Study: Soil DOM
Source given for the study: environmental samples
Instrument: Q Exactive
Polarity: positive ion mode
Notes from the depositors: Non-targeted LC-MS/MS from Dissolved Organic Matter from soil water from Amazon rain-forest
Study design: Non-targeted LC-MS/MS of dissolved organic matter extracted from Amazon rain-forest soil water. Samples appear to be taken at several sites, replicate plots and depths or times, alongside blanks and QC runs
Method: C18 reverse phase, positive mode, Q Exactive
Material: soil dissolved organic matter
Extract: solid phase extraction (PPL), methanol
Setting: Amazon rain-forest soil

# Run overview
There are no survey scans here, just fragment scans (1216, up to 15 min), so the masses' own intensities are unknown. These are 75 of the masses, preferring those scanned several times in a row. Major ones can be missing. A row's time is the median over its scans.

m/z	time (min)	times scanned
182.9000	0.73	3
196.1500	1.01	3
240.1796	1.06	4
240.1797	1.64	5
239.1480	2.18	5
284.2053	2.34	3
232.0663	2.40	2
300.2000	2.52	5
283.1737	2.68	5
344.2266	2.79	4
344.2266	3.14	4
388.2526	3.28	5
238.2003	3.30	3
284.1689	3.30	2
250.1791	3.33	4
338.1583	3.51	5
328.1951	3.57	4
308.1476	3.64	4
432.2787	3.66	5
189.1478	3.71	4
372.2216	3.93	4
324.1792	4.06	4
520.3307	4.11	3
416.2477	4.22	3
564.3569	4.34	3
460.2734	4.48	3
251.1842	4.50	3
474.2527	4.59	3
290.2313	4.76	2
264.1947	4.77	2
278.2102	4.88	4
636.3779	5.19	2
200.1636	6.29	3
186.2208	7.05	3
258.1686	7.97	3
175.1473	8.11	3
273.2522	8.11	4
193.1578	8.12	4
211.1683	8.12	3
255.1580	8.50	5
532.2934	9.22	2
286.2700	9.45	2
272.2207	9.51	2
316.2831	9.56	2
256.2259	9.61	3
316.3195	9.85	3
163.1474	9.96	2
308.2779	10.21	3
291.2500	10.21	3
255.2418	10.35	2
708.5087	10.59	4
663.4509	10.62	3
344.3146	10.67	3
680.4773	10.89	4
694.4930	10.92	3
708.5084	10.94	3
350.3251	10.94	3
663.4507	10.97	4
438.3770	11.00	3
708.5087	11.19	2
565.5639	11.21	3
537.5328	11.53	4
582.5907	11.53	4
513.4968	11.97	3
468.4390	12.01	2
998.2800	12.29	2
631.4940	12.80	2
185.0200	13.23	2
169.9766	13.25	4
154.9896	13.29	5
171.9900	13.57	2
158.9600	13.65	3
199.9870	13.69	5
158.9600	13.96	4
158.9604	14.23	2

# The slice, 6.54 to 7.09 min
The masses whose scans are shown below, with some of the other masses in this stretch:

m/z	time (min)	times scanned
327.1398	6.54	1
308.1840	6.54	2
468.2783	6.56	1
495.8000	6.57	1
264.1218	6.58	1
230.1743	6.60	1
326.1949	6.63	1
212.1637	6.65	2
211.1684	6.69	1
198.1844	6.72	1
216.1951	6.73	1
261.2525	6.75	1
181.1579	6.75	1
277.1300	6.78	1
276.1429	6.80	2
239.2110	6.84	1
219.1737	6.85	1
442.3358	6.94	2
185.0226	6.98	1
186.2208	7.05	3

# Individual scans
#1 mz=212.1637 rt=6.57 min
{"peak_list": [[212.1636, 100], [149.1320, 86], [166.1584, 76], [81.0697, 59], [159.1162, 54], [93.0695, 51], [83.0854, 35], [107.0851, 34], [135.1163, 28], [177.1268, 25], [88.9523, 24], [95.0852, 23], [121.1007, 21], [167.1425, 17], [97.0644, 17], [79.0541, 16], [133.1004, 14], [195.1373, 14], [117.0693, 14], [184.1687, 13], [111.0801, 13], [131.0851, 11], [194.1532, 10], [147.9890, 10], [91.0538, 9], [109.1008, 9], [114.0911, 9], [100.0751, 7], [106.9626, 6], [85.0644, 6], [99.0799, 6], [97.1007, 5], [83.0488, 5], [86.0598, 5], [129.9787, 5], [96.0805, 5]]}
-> Ion formula C12H22NO2+; adduct and structure open.
Peaks:
  79.0541 C6H7+
  81.0697 C6H9+
  83.0488 C5H7O+
  83.0854 C6H11+
  85.0644 C5H9O+
  86.0598 C4H8NO+
  91.0538 C7H7+
  93.0695 C7H9+
  95.0852 C7H11+
  96.0805 C6H10N+
  97.0644 C6H9O+
  97.1007 C7H13+
  99.0799 C6H11O+
  100.0751 C5H10NO+
  107.0851 C8H11+
  109.1008 C8H13+
  111.0801 C7H11O+
  114.0911 C6H12NO+ (C6H10O lost)
  117.0693 C9H9+
  121.1007 C9H13+ (C3H9NO2 lost)
  131.0851 C10H11+
  133.1004 C10H13+
  135.1163 C10H15+ (C2H7NO2 lost)
  149.1320 C11H17+ (CH5NO2 lost)
  159.1162 C12H15+ (2 H2O + NH3 lost)
  166.1584 C11H20N+ (CH2O2 lost)
  167.1425 C11H19O+ (CH3NO lost)
  177.1268 C12H17O+ (H2O + NH3 lost)
  184.1687 C11H22NO+ (CO lost)
  194.1532 C12H20NO+ (H2O lost)
  195.1373 C12H19O2+ (NH3 lost)
  212.1636 C12H22NO2+ (precursor)

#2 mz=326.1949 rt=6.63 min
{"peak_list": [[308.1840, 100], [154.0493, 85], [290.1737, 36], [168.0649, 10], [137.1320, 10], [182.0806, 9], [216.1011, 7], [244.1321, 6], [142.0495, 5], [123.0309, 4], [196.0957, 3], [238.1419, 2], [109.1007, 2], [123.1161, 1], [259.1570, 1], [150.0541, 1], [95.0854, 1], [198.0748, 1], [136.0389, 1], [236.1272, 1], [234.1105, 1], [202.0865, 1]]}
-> Ion formula C17H28NO5+; adduct and structure open.
Peaks:
  137.1320 C10H17+
  142.0495 C6H8NO3+
  154.0493 C7H8NO3+
  168.0649 C8H10NO3+
  182.0806 C9H12NO3+
  244.1321 C15H18NO2+
  290.1737 C17H24NO3+ (2 H2O lost)
  308.1840 C17H26NO4+ (H2O lost)

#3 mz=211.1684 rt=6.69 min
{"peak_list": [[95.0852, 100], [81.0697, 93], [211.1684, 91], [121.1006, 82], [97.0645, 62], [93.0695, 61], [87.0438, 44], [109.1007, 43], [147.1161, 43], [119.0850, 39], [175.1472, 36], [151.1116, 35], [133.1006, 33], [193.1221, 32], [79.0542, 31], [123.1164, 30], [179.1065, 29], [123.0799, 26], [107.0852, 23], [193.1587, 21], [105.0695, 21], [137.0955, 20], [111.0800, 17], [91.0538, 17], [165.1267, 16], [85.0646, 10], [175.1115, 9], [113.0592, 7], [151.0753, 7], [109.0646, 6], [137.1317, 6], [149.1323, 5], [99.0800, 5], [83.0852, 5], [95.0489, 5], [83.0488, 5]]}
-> Ion C13H23O2+, likely [M+H]+ of C13H22O2; structure open.
Peaks:
  79.0542 C6H7+
  81.0697 C6H9+
  83.0488 C5H7O+
  83.0852 C6H11+
  85.0646 C5H9O+
  87.0438 C4H7O2+
  91.0538 C7H7+
  93.0695 C7H9+
  95.0489 C6H7O+
  95.0852 C7H11+
  97.0645 C6H9O+
  99.0800 C6H11O+
  105.0695 C8H9+
  107.0852 C8H11+
  109.0646 C7H9O+
  109.1007 C8H13+
  111.0800 C7H11O+
  113.0592 C6H9O2+ (C7H14 lost)
  121.1006 C9H13+ (C4H10O2 lost)
  123.0799 C8H11O+ (C5H12O lost)
  123.1164 C9H15+ (C4H8O2 lost)
  133.1006 C10H13+
  137.0955 C9H13O+ (C4H10O lost)
  137.1317 C10H17+ (C3H6O2 lost)
  147.1161 C11H15+
  149.1323 C11H17+ (C2H6O2 lost)
  151.1116 C10H15O+ (C3H8O lost)
  165.1267 C11H17O+ (C2H6O lost)
  175.1472 C13H19+ (2 H2O lost)
  193.1587 C13H21O+ (H2O lost)
  211.1684 C13H23O2+ (precursor)

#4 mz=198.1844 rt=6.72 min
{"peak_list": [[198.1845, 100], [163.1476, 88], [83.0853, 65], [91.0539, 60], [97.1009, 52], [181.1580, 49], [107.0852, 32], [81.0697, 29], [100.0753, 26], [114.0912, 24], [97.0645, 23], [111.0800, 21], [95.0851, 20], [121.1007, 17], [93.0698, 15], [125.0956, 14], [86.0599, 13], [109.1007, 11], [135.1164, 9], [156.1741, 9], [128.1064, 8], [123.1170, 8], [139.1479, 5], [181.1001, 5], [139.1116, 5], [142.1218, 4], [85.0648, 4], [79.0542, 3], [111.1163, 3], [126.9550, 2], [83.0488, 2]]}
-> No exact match. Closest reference: 3-hydroxylauric acid, CCCCCCCCCC(O)CC(=O)O ([M+H-H2O]+ 199.1693), shifted by -0.9840 (+HN -O). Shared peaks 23, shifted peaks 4. Ion formula C12H24NO+. Most simply O replaced by NH (such as acid to amide), position undetermined. The formula is firmer than the structure.
Peaks:
  79.0542 C6H7+
  81.0697 C6H9+
  83.0488 C5H7O+
  83.0853 C6H11+
  85.0648 C5H9O+
  86.0599 C4H8NO+
  93.0698 C7H9+
  95.0851 C7H11+
  97.0645 C6H9O+
  97.1009 C7H13+
  100.0753 C5H10NO+ (C7H14 lost)
  107.0852 C8H11+
  109.1007 C8H13+ (C4H11NO lost)
  111.0800 C7H11O+ (C5H13N lost)
  111.1163 C8H15+ (C4H9NO lost)
  114.0912 C6H12NO+ (C6H12 lost)
  121.1007 C9H13+
  123.1170 C9H15+ (C3H9NO lost)
  125.0956 C8H13O+ (C4H11N lost)
  128.1064 C7H14NO+ (C5H10 lost)
  135.1164 C10H15+
  139.1116 C9H15O+ (C3H9N lost)
  139.1479 C10H19+ (C2H5NO lost)
  142.1218 C8H16NO+ (C4H8 lost)
  163.1476 C12H19+ (H2O + NH3 lost)
  181.1580 C12H21O+ (NH3 lost)
  198.1845 C12H24NO+ (precursor)

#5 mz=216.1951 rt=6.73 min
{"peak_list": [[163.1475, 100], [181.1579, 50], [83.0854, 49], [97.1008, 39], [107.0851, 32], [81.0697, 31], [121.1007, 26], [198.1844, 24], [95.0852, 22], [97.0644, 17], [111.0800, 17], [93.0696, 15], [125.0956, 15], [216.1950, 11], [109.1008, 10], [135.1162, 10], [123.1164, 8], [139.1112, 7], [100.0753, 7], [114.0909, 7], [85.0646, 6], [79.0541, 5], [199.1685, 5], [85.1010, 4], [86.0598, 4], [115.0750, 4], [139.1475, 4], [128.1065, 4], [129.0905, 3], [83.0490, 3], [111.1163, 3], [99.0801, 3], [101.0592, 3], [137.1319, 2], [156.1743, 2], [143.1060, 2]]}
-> Ion formula C12H26NO2+; adduct and structure open.
Peaks:
  79.0541 C6H7+
  81.0697 C6H9+
  83.0854 C6H11+
  85.0646 C5H9O+
  85.1010 C6H13+
  86.0598 C4H8NO+
  93.0696 C7H9+
  95.0852 C7H11+
  97.0644 C6H9O+
  97.1008 C7H13+
  100.0753 C5H10NO+
  107.0851 C8H11+
  109.1008 C8H13+
  111.0800 C7H11O+
  114.0909 C6H12NO+
  121.1007 C9H13+
  123.1164 C9H15+
  135.1162 C10H15+
  139.1112 C9H15O+
  163.1475 C12H19+ (2 H2O + NH3 lost)
  181.1579 C12H21O+ (H2O + NH3 lost)
  198.1844 C12H24NO+ (H2O lost)
  199.1685 C12H23O2+ (NH3 lost)
  216.1950 C12H26NO2+ (precursor)

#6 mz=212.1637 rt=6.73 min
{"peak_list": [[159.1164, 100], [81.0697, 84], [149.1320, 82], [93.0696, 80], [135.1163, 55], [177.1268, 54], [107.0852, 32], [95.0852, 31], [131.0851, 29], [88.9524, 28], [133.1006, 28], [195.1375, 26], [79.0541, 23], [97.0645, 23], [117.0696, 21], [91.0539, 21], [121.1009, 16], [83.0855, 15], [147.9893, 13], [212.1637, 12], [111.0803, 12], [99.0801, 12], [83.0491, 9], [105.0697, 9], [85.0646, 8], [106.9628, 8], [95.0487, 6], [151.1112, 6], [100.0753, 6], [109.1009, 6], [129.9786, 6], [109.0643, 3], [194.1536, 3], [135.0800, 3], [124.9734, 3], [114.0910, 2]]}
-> Ion formula C12H22NO2+; adduct and structure open.
Peaks:
  79.0541 C6H7+
  81.0697 C6H9+
  83.0491 C5H7O+
  83.0855 C6H11+
  85.0646 C5H9O+
  91.0539 C7H7+
  93.0696 C7H9+
  95.0487 C6H7O+
  95.0852 C7H11+
  97.0645 C6H9O+
  99.0801 C6H11O+
  100.0753 C5H10NO+
  105.0697 C8H9+
  107.0852 C8H11+
  109.1009 C8H13+
  111.0803 C7H11O+
  117.0696 C9H9+
  121.1009 C9H13+ (C3H9NO2 lost)
  131.0851 C10H11+
  133.1006 C10H13+
  135.1163 C10H15+ (C2H7NO2 lost)
  149.1320 C11H17+ (CH5NO2 lost)
  151.1112 C10H15O+ (C2H7NO lost)
  159.1164 C12H15+ (2 H2O + NH3 lost)
  177.1268 C12H17O+ (H2O + NH3 lost)
  195.1375 C12H19O2+ (NH3 lost)
  212.1637 C12H22NO2+ (precursor)

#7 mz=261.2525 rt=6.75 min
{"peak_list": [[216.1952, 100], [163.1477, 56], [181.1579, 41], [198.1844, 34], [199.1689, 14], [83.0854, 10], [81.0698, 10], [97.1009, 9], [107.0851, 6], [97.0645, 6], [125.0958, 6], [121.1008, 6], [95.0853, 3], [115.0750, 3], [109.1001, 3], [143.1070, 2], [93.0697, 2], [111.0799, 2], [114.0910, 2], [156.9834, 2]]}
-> Best ion formula, uncertain: C14H33N2O2+.
Peaks:
  81.0698 C6H9+
  83.0854 C6H11+
  97.0645 C6H9O+
  97.1009 C7H13+
  107.0851 C8H11+
  121.1008 C9H13+
  125.0958 C8H13O+
  198.1844 C12H24NO+
  216.1952 C12H26NO2+ (C2H7N lost)

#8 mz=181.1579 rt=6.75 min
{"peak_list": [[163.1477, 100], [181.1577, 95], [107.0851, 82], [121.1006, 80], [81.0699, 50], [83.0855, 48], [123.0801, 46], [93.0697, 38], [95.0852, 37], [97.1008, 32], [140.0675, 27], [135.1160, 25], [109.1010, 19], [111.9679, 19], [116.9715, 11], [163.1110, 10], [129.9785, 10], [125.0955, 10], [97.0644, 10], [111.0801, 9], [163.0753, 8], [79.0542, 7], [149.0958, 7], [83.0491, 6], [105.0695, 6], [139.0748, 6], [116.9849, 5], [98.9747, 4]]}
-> Ion formula C12H21O+; adduct and structure open.
Peaks:
  79.0542 C6H7+
  81.0699 C6H9+
  83.0491 C5H7O+ (C7H14 lost)
  83.0855 C6H11+ (C6H10O lost)
  93.0697 C7H9+ (C5H12O lost)
  95.0852 C7H11+ (C5H10O lost)
  97.0644 C6H9O+ (C6H12 lost)
  97.1008 C7H13+ (C5H8O lost)
  107.0851 C8H11+ (C4H10O lost)
  109.1010 C8H13+ (C4H8O lost)
  111.0801 C7H11O+ (C5H10 lost)
  121.1006 C9H13+ (C3H8O lost)
  123.0801 C8H11O+ (C4H10 lost)
  125.0955 C8H13O+ (C4H8 lost)
  135.1160 C10H15+ (C2H6O lost)
  163.1477 C12H19+ (H2O lost)
  181.1577 C12H21O+ (precursor)

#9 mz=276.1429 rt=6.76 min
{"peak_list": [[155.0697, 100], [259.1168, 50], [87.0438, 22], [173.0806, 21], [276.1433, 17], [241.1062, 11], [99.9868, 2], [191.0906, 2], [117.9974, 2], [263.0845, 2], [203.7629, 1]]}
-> Ion formula C12H22NO6+; adduct and structure open.
Peaks:
  87.0438 C4H7O2+
  155.0697 C8H11O3+
  173.0806 C8H13O4+
  241.1062 C12H17O5+ (H2O + NH3 lost)
  259.1168 C12H19O6+ (NH3 lost)
  276.1433 C12H22NO6+ (precursor)

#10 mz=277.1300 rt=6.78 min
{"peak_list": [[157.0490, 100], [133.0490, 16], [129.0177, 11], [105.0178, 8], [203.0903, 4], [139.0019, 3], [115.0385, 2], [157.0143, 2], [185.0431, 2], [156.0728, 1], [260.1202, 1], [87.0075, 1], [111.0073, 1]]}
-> Unknown.

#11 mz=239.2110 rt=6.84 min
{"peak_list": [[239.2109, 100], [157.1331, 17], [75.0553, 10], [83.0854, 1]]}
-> Ion C14H27N2O+, likely [M+H]+ of C14H26N2O; structure open.
Peaks:
  75.0553 C2H7N2O+
  83.0854 C6H11+
  157.1331 C8H17N2O+ (C6H10 lost)
  239.2109 C14H27N2O+ (precursor)

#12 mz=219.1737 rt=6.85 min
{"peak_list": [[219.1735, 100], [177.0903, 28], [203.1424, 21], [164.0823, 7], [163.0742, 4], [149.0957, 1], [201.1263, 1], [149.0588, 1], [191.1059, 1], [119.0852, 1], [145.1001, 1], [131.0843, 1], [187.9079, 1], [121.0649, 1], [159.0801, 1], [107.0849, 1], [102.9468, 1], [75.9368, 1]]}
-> Ion formula C15H23O+; adduct and structure open.

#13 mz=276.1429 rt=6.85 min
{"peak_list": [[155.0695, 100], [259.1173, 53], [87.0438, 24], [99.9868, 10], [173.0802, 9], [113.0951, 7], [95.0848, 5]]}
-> Ion formula C12H22NO6+; adduct and structure open.
Peaks:
  87.0438 C4H7O2+
  95.0848 C7H11+
  113.0951 C7H13O+
  155.0695 C8H11O3+
  173.0802 C8H13O4+
  259.1173 C12H19O6+ (NH3 lost)

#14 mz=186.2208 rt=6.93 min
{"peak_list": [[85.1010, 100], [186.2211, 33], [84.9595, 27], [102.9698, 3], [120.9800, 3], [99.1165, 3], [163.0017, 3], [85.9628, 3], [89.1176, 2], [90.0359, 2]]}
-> Ion formula C12H28N+; adduct and structure open.
Peaks:
  85.1010 C6H13+
  186.2211 C12H28N+ (precursor)

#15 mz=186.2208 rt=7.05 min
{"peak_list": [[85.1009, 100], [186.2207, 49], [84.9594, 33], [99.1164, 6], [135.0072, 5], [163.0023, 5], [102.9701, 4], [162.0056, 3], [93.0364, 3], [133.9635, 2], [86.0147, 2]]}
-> Ion formula C12H28N+; adduct and structure open. Likely class: Organonitrogen compounds.
Peaks:
  85.1009 C6H13+
  99.1164 C7H15+ (C5H13N lost)
  186.2207 C12H28N+ (precursor)

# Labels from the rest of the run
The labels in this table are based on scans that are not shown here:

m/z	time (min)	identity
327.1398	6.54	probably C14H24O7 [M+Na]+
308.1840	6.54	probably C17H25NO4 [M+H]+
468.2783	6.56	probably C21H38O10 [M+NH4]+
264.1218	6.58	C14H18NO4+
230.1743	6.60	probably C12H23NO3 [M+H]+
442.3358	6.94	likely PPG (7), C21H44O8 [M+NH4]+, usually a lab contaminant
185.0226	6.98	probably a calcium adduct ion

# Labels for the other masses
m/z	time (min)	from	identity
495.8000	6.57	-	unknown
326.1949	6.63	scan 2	C17H28NO5+
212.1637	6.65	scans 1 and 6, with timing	probably [M+H-H2O]+ of the molecule that gives 230.1743 (C12H23NO3)
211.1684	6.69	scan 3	probably C13H22O2 [M+H]+
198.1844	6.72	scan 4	C12H24NO+
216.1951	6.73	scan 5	C12H26NO2+
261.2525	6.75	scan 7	tentatively C14H33N2O2+
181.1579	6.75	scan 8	C12H21O+
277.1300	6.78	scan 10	unknown
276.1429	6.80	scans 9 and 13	C12H22NO6+
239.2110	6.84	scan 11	probably C14H26N2O [M+H]+
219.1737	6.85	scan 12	probably C15H23O+
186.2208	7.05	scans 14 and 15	C12H28N+

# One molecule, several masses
- At 6.60 min, 2 masses probably come from one molecule, C12H23NO3: 230.1743 [M+H]+ and 212.1637 [M+H-H2O]+.